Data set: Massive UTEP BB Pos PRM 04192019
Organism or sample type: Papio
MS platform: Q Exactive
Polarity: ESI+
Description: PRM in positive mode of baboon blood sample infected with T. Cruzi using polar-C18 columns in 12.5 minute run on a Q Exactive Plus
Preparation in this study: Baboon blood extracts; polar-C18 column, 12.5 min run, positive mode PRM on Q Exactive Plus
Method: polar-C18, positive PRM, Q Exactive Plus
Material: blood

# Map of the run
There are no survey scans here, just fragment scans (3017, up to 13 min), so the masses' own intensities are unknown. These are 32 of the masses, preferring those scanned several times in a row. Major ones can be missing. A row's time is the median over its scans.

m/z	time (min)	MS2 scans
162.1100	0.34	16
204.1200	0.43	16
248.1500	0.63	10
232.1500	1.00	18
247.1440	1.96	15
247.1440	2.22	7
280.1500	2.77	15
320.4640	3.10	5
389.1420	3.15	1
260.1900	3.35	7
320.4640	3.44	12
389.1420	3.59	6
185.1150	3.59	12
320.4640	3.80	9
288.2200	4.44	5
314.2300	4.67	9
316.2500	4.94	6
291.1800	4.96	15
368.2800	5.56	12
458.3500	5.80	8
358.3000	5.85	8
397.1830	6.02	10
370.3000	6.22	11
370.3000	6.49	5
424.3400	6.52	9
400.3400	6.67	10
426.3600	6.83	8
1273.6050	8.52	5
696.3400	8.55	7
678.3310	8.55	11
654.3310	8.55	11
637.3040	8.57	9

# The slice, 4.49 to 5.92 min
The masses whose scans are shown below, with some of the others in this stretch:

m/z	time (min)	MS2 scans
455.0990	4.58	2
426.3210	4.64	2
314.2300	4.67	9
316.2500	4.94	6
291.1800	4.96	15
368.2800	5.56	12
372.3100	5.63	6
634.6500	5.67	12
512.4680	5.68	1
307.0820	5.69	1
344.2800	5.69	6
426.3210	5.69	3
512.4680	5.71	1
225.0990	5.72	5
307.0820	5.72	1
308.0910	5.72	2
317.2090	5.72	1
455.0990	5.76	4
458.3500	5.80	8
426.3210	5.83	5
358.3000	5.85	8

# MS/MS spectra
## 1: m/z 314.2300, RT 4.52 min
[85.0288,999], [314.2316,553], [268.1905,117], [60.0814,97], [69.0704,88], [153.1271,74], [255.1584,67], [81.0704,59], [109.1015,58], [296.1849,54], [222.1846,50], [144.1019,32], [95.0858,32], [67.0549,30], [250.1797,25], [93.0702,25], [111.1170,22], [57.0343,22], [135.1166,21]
Tentative composition C17H32NO4+.
Peaks:
314.2316: C17H32NO4+ (precursor)
268.1905: C15H26NO3+
255.1584: C14H23O4+
222.1846: C14H24NO+
153.1271: C10H17O+
109.1015: C8H13+
85.0288: C4H5O2+
81.0704: C6H9+
69.0704: C5H9+
60.0814: C3H10N+

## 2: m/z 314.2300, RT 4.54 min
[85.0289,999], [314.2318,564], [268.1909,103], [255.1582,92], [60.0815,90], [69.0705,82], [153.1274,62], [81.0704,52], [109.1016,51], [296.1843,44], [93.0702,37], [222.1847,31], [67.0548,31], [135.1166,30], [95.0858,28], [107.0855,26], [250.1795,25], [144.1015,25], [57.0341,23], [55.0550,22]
Tentative composition C17H32NO4+.
Peaks:
314.2318: C17H32NO4+ (precursor)
268.1909: C15H26NO3+
255.1582: C14H23O4+
153.1274: C10H17O+
109.1016: C8H13+
85.0289: C4H5O2+
81.0704: C6H9+
69.0705: C5H9+
60.0815: C3H10N+

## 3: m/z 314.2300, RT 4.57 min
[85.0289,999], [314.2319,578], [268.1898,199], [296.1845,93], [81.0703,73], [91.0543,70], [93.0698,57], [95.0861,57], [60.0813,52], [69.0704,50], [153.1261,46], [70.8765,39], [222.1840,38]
Tentative composition C17H32NO4+.
Peaks:
314.2319: C17H32NO4+ (precursor)
268.1898: C15H26NO3+
95.0861: C7H11+
93.0698: C7H9+
91.0543: C7H7+
85.0289: C4H5O2+
81.0703: C6H9+
69.0704: C5H9+
60.0813: C3H10N+

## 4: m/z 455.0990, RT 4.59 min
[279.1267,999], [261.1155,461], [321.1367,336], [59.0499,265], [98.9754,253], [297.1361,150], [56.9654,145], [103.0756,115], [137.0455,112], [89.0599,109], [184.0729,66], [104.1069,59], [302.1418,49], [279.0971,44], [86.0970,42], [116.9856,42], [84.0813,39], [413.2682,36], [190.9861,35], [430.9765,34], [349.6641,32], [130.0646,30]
Fragments with one fitting formula: 104.1069 C5H14NO+, 89.0599 C4H9O2+, 59.0499 C3H7O+.

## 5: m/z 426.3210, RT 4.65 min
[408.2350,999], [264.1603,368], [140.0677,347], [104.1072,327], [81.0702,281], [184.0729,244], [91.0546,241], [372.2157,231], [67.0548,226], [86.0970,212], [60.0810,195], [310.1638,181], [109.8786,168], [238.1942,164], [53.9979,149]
Tentative composition C24H44NO5+. A better scan would help confirm this.

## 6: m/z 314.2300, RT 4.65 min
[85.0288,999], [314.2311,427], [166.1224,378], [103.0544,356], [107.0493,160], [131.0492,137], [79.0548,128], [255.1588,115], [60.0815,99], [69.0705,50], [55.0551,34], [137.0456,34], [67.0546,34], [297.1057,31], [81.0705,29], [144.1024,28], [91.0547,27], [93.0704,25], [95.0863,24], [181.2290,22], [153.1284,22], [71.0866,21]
Mass differences fit C3H9N to 255.1588. Fragments with one fitting formula: 103.0544 C8H7+, 85.0288 C4H5O2+, 79.0548 C6H7+, 60.0815 C3H10N+. Commonly read as 85.0288 (the acylcarnitine marker), though other structures fit. Tentative formulas, best first: C17H32NO4+ 0.29. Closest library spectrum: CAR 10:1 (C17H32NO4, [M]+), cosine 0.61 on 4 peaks; too weak to name it.

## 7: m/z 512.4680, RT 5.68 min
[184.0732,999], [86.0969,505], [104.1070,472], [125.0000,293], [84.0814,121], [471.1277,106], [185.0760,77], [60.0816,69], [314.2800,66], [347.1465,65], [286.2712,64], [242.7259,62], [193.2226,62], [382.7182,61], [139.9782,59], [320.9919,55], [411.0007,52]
Fragments with one fitting formula: 104.1070 C5H14NO+, 86.0969 C5H12N+, 84.0814 C5H10N+, 60.0816 C3H10N+. Commonly read as 104.1070 (choline), though other structures fit.

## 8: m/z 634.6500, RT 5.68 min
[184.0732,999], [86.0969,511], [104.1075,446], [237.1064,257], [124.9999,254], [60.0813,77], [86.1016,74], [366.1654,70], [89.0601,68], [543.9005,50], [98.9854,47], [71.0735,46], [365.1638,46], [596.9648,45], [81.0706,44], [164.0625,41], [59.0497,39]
Fragments with one fitting formula: 104.1075 C5H14NO+, 89.0601 C4H9O2+, 86.0969 C5H12N+, 60.0813 C3H10N+. Commonly read as 104.1075 (choline), though other structures fit.

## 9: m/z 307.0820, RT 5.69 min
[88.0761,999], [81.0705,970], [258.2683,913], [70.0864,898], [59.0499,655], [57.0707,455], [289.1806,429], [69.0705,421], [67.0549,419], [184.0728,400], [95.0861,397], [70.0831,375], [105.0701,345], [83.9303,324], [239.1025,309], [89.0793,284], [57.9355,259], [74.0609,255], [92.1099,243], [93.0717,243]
Fragments with one fitting formula: 105.0701 C8H9+, 95.0861 C7H11+, 88.0761 C4H10NO+, 81.0705 C6H9+, 74.0609 C3H8NO+, 69.0705 C5H9+, 67.0549 C5H7+, 59.0499 C3H7O+, 57.0707 C4H9+.

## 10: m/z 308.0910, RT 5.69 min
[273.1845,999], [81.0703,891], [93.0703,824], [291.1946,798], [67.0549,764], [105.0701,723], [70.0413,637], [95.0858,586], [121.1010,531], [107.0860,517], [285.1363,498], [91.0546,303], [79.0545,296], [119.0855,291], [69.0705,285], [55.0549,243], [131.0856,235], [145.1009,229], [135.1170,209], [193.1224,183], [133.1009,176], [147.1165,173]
Fragments with one fitting formula: 107.0860 C8H11+, 105.0701 C8H9+, 95.0858 C7H11+, 93.0703 C7H9+, 91.0546 C7H7+, 81.0703 C6H9+, 79.0545 C6H7+, 69.0705 C5H9+, 67.0549 C5H7+, 55.0549 C4H7+. Commonly read as 91.0546 (benzyl or tropylium), though other structures fit.

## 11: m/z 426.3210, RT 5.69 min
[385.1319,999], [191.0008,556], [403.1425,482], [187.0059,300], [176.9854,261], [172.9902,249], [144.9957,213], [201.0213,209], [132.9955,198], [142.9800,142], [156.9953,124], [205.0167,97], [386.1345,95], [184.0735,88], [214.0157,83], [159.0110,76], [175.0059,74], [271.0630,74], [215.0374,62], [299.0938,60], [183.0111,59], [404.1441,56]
The ion is C24H44NO5+. A better scan would help confirm this. Much of the strong signal is not assigned to this ion.

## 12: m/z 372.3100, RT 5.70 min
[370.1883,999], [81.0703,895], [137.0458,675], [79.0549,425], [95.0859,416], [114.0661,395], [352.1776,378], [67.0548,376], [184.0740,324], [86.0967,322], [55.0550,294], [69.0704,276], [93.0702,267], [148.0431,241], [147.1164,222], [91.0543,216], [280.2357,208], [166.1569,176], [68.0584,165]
Fragments with one fitting formula: 95.0859 C7H11+, 93.0702 C7H9+, 91.0543 C7H7+, 86.0967 C5H12N+, 81.0703 C6H9+, 79.0549 C6H7+, 69.0704 C5H9+, 67.0548 C5H7+, 55.0550 C4H7+. Commonly read as 91.0543 (benzyl or tropylium), though other structures fit.

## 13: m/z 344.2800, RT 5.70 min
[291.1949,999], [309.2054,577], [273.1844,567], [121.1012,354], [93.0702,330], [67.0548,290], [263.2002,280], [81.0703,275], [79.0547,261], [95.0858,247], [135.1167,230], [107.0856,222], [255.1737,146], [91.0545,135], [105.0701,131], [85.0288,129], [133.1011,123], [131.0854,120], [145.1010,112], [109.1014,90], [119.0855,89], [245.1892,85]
The ion is C19H38NO4+. A better scan would help confirm this.
Peaks:
263.2002: C17H27O2+
245.1892: C17H25O+
145.1010: C11H13+
135.1167: C10H15+
133.1011: C10H13+
131.0854: C10H11+
121.1012: C9H13+
119.0855: C9H11+
109.1014: C8H13+
107.0856: C8H11+
105.0701: C8H9+
95.0858: C7H11+
93.0702: C7H9+
91.0545: C7H7+
85.0288: C4H5O2+
81.0703: C6H9+
79.0547: C6H7+
67.0548: C5H7+

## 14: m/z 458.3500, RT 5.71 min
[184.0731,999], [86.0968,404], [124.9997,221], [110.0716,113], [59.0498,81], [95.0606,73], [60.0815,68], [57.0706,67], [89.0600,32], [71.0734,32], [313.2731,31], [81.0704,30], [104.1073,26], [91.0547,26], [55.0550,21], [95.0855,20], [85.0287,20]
Fragments with one fitting formula: 95.0606 C5H7N2+, 86.0968 C5H12N+, 60.0815 C3H10N+, 59.0498 C3H7O+, 57.0706 C4H9+.

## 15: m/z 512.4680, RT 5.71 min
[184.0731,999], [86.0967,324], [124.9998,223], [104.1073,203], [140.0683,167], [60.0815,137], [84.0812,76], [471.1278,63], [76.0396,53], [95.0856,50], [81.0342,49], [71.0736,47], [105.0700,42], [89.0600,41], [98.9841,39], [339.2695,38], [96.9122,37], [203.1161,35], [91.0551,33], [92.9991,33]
Fragments with one fitting formula: 104.1073 C5H14NO+, 86.0967 C5H12N+, 84.0812 C5H10N+, 76.0396 C2H6NO2+, 60.0815 C3H10N+. Commonly read as 104.1073 (choline), though other structures fit.

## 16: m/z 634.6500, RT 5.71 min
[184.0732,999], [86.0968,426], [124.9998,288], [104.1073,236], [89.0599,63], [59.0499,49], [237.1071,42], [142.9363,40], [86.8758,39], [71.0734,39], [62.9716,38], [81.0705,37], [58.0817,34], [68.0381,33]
Fragments with one fitting formula: 104.1073 C5H14NO+, 89.0599 C4H9O2+, 86.0968 C5H12N+. Commonly read as 104.1073 (choline), though other structures fit.

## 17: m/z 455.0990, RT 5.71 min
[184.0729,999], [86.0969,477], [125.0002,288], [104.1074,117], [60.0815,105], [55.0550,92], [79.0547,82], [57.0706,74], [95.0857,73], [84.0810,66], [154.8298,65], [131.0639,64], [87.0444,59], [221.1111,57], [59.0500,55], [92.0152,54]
Fragments with one fitting formula: 104.1074 C5H14NO+, 95.0857 C7H11+, 87.0444 C4H7O2+, 86.0969 C5H12N+, 84.0810 C5H10N+, 79.0547 C6H7+, 60.0815 C3H10N+, 59.0500 C3H7O+, 57.0706 C4H9+, 55.0550 C4H7+.

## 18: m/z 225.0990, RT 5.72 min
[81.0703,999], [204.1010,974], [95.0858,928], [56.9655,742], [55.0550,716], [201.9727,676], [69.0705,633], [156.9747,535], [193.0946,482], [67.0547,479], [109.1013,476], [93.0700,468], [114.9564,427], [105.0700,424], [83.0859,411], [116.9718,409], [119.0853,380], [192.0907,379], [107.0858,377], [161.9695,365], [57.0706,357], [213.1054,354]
Fragments with one fitting formula: 109.1013 C8H13+, 107.0858 C8H11+, 105.0700 C8H9+, 95.0858 C7H11+, 93.0700 C7H9+, 83.0859 C6H11+, 81.0703 C6H9+, 69.0705 C5H9+, 67.0547 C5H7+, 57.0706 C4H9+, 55.0550 C4H7+.

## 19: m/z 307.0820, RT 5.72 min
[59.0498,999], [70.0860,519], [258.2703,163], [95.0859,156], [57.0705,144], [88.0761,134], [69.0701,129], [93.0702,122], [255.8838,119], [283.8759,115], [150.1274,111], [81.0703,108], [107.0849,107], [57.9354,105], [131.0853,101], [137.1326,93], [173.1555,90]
Fragments with one fitting formula: 95.0859 C7H11+, 93.0702 C7H9+, 88.0761 C4H10NO+, 81.0703 C6H9+, 69.0701 C5H9+, 59.0498 C3H7O+, 57.0705 C4H9+.

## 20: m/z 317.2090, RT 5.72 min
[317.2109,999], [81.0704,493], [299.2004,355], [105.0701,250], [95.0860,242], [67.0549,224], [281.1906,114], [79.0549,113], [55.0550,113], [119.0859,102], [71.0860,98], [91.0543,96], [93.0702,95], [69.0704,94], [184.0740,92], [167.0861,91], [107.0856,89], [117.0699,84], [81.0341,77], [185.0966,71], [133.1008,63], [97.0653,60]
Mass differences fit H2O to 299.2004, 2 H2O to 281.1906. Fragments with one fitting formula: 119.0859 C9H11+, 107.0856 C8H11+, 105.0701 C8H9+, 95.0860 C7H11+, 93.0702 C7H9+, 91.0543 C7H7+, 81.0704 C6H9+, 79.0549 C6H7+, 71.0860 C5H11+, 69.0704 C5H9+, 67.0549 C5H7+, 55.0550 C4H7+. Commonly read as 91.0543 (benzyl or tropylium), though other structures fit.

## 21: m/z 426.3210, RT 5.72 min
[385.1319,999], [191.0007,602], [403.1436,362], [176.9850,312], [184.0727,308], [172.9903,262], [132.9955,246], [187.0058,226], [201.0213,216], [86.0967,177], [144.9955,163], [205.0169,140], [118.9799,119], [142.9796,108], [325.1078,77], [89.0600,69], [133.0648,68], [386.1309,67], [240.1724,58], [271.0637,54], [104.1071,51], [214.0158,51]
Fragments with one fitting formula: 104.1071 C5H14NO+, 89.0600 C4H9O2+, 86.0967 C5H12N+.

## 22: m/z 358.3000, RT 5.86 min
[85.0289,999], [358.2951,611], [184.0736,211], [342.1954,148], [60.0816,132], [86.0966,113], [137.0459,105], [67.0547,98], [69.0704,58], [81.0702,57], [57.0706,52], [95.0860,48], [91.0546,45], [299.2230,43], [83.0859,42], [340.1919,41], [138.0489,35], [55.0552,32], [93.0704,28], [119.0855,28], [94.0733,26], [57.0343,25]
Fragments with one fitting formula: 86.0966 C5H12N+, 85.0289 C4H5O2+, 81.0702 C6H9+, 69.0704 C5H9+, 67.0547 C5H7+, 60.0816 C3H10N+, 57.0706 C4H9+. Commonly read as 85.0289 (the acylcarnitine marker), though other structures fit.

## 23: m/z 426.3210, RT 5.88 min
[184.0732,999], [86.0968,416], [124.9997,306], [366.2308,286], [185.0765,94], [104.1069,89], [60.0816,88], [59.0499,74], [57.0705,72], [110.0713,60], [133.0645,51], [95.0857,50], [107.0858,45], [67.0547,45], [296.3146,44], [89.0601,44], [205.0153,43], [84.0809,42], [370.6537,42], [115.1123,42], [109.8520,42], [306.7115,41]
Fragments with one fitting formula: 104.1069 C5H14NO+, 86.0968 C5H12N+, 60.0816 C3H10N+, 59.0499 C3H7O+, 57.0705 C4H9+.

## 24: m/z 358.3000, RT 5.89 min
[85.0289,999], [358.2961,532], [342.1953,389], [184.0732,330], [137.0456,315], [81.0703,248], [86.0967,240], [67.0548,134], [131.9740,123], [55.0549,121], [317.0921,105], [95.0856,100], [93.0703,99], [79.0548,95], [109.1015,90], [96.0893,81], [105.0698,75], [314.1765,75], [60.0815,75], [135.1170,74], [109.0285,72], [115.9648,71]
Fragments with one fitting formula: 135.1170 C10H15+, 109.1015 C8H13+, 95.0856 C7H11+, 93.0703 C7H9+, 86.0967 C5H12N+, 85.0289 C4H5O2+, 81.0703 C6H9+, 79.0548 C6H7+, 67.0548 C5H7+, 60.0815 C3H10N+, 55.0549 C4H7+. Commonly read as 85.0289 (the acylcarnitine marker), though other structures fit.

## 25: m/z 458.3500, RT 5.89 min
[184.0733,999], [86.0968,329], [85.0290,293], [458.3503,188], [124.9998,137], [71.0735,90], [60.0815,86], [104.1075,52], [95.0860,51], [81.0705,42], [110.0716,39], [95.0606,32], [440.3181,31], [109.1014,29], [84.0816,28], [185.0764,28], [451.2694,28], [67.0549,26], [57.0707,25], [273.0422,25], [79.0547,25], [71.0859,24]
Fragments with one fitting formula: 104.1075 C5H14NO+, 95.0860 C7H11+, 86.0968 C5H12N+, 85.0290 C4H5O2+, 60.0815 C3H10N+. Commonly read as 85.0290 (the acylcarnitine marker), though other structures fit.

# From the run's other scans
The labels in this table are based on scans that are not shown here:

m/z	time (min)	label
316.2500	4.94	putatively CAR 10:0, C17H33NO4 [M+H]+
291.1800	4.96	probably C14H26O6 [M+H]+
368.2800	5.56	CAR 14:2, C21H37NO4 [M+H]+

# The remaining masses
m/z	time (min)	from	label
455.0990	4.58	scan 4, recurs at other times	unknown (perhaps background, or a peak's tail)
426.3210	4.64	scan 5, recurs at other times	tentatively C24H44NO5+ (perhaps background, or a peak's tail)
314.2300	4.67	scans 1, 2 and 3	tentatively C17H32NO4+
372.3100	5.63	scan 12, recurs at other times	unknown (perhaps background, or a peak's tail)
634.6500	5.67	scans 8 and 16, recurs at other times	unknown (perhaps background, or a peak's tail)
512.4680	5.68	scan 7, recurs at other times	unknown (perhaps background, or a peak's tail)
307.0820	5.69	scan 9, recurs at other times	unknown (perhaps background, or a peak's tail)
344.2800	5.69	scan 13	probably C19H38NO4+
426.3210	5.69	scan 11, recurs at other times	probably C24H44NO5+ (the spectrum may be mixed) (perhaps background, or a peak's tail)
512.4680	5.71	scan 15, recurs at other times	unknown (perhaps background, or a peak's tail)
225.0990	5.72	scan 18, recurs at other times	unknown (perhaps background, or a peak's tail)
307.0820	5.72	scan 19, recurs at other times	unknown (perhaps background, or a peak's tail)
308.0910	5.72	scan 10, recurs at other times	unknown (perhaps background, or a peak's tail)
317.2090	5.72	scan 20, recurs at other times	unknown (perhaps background, or a peak's tail)
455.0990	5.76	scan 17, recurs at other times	unknown (perhaps background, or a peak's tail)
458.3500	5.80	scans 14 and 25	unknown
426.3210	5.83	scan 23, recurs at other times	unknown (perhaps background, or a peak's tail)
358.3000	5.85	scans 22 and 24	unknown